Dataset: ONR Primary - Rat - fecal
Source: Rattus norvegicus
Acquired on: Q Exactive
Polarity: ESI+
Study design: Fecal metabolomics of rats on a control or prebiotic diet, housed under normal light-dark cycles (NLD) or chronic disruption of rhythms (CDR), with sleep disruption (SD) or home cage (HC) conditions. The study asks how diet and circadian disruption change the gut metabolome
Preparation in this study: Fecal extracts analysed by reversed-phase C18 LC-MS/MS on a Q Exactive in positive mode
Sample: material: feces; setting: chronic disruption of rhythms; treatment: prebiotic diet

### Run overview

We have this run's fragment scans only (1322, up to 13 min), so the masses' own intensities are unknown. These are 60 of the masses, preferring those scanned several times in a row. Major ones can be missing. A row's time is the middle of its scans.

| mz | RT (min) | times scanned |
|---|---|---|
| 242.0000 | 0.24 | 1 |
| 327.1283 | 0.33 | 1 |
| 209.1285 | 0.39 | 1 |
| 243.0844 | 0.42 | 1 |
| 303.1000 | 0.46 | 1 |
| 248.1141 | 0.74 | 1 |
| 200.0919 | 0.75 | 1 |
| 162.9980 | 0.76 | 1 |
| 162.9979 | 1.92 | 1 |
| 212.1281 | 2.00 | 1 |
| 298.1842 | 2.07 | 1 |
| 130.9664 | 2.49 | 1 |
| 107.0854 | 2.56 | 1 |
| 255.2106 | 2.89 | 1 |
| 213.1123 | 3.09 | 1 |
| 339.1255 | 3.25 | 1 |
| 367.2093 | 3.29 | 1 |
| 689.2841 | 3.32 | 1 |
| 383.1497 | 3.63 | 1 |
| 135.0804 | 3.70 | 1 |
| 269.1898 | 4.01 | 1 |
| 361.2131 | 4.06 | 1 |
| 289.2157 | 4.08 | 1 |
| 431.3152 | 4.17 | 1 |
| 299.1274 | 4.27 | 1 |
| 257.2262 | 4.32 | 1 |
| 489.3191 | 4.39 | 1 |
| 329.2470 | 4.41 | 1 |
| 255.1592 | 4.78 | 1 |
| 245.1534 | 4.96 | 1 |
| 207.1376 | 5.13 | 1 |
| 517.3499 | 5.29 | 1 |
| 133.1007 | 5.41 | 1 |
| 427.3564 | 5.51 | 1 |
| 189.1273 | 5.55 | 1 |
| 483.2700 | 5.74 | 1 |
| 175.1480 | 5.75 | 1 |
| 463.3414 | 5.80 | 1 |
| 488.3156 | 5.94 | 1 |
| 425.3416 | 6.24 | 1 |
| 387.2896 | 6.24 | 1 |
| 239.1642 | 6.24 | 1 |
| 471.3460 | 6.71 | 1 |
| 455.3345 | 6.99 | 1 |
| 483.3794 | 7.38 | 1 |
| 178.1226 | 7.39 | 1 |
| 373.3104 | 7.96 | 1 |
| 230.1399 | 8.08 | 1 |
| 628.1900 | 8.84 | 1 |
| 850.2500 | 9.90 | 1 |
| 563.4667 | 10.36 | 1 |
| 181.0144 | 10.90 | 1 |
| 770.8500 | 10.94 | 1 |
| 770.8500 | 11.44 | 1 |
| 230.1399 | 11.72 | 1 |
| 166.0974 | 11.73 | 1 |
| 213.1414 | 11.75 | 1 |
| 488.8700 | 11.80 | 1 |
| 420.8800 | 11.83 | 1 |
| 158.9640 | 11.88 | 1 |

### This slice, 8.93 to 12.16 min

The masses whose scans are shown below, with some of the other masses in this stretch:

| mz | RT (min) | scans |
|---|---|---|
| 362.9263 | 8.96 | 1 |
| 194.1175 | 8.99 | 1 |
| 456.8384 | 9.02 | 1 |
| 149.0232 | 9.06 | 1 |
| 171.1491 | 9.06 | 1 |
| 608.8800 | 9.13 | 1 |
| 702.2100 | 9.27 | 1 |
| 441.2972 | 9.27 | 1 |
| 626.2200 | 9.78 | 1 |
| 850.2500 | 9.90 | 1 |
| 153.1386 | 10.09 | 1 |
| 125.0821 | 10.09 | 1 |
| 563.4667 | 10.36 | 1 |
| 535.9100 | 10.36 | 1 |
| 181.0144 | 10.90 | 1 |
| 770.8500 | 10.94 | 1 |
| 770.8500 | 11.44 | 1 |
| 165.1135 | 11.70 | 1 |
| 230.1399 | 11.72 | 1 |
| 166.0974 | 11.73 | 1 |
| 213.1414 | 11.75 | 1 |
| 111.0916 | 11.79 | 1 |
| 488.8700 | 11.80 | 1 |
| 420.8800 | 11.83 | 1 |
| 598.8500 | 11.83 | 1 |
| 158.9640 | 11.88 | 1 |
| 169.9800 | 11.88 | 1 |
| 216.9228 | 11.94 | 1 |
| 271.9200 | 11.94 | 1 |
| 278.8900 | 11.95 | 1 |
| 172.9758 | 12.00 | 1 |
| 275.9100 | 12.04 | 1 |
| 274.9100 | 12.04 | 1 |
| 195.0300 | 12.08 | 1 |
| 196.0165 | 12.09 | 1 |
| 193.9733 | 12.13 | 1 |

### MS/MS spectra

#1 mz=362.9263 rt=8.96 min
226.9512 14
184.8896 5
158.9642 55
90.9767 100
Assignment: Reads as salt cluster ion. Estimated probability 0.80.

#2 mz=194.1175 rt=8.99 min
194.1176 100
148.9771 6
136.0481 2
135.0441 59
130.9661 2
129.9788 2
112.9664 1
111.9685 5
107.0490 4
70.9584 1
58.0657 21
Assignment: Precursor loses C3H9N to 135.0441. Tentatively (4-carboxyphenyl)methyl-trimethylazanium, C[N+](C)(C)Cc1ccc(C(=O)O)cc1 or a related isomer (C11H16NO2, [M]+). Estimated probability 0.52.
Structure candidates for C11H16NO2 [M]+, most likely first:
  (4-carboxyphenyl)methyl-trimethylazanium, C[N+](C)(C)Cc1ccc(C(=O)O)cc1: 0.35
  (3-carboxyphenyl)methyl-trimethylazanium, C[N+](C)(C)Cc1cccc(C(=O)O)c1: 0.06
  other: 0.59

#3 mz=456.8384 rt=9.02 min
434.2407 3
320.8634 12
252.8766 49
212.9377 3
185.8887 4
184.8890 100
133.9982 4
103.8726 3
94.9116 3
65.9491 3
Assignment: Reads as inorganic or metal-containing ion. Estimated probability 0.80.

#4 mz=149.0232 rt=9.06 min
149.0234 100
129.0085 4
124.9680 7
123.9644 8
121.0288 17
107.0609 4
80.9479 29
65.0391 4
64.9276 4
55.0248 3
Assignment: Precursor loses CO to 121.0288. Assigned product ions: 121.0288 C7H5O2+, 65.0391 C5H5+. The ion is C8H5O3+.

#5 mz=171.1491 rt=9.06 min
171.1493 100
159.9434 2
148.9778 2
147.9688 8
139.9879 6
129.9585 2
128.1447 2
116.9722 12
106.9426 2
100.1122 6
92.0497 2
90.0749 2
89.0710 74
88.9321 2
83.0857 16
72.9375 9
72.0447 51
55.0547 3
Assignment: [M+H]+ of C9H18N2O; best candidate, uncertain: 3-Cyclohexyl-1,1-dimethylurea, CN(C)C(=O)NC1CCCCC1. Estimated probability 0.58.
Structure candidates for C9H18N2O [M+H]+, most likely first:
  3-Cyclohexyl-1,1-dimethylurea, CN(C)C(=O)NC1CCCCC1: 0.58
  other: 0.42

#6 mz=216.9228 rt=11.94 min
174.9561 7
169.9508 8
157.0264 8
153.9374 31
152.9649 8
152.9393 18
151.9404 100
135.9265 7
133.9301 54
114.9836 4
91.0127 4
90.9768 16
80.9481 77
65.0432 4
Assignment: Reads as inorganic or metal-containing ion. Estimated probability 0.80.

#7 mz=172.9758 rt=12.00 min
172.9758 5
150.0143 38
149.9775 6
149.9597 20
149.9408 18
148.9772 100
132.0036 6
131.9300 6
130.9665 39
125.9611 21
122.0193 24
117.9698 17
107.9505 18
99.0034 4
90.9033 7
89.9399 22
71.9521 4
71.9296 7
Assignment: Reads as inorganic or metal-containing ion. Estimated probability 0.80.

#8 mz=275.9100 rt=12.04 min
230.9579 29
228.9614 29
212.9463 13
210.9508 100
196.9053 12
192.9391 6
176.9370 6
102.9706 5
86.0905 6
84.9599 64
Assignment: Reads as inorganic or metal-containing ion. Estimated probability 0.80.

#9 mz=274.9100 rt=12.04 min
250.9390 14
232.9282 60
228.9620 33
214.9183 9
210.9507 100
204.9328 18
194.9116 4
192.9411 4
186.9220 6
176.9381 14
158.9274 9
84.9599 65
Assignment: Reads as inorganic or metal-containing ion. Estimated probability 0.80.

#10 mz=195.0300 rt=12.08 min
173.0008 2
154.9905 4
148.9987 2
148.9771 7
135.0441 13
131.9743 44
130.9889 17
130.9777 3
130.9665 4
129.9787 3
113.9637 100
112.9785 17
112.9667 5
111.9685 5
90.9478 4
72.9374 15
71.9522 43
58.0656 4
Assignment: Reads as inorganic or metal-containing ion. Estimated probability 0.80.

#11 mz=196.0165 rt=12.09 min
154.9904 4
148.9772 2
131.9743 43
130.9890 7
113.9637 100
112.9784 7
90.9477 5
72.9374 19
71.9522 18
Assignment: Reads as inorganic or metal-containing ion. Estimated probability 0.80.

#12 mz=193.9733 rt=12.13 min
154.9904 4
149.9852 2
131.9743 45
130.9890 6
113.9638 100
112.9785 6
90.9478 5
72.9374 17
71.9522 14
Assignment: Reads as inorganic or metal-containing ion. Estimated probability 0.80.

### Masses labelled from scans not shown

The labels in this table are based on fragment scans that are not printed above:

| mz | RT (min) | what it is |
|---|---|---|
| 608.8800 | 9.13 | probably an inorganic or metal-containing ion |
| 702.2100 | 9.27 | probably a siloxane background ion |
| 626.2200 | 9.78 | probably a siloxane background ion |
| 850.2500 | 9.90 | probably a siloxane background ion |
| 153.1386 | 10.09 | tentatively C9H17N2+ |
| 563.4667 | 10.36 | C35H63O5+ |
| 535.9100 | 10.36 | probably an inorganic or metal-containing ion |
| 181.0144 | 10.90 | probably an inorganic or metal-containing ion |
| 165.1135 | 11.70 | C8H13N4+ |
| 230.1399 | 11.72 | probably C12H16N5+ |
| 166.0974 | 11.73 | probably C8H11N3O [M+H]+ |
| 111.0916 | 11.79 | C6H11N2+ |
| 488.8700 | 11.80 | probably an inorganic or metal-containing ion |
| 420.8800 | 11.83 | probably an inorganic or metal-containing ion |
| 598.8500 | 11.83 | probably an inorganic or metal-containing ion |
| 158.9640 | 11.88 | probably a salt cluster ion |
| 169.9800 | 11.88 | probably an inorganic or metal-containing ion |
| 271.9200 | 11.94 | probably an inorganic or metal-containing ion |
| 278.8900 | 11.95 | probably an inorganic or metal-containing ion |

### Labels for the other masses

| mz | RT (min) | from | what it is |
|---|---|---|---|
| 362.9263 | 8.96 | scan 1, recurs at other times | probably a salt cluster ion (perhaps background, or a peak's tail) |
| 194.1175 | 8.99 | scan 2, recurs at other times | tentatively (4-carboxyphenyl)methyl-trimethylazanium or an isomer, C11H16NO2 [M]+, usually a lab contaminant (perhaps background, or a peak's tail) |
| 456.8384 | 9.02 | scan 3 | probably an inorganic or metal-containing ion |
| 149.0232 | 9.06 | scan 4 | probably C8H5O3+ |
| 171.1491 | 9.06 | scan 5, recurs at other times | tentatively 3-Cyclohexyl-1,1-dimethylurea, C9H18N2O [M+H]+ (perhaps background, or a peak's tail) |
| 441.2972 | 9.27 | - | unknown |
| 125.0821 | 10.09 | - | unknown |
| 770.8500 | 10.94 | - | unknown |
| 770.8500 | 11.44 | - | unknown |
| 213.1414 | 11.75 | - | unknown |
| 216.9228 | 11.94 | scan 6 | probably an inorganic or metal-containing ion |
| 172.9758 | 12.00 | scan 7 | probably an inorganic or metal-containing ion |
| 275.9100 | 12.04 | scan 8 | probably an inorganic or metal-containing ion |
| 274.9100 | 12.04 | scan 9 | probably an inorganic or metal-containing ion |
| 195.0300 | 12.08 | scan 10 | probably an inorganic or metal-containing ion |
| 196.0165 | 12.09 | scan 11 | probably an inorganic or metal-containing ion |
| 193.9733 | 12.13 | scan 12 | probably an inorganic or metal-containing ion |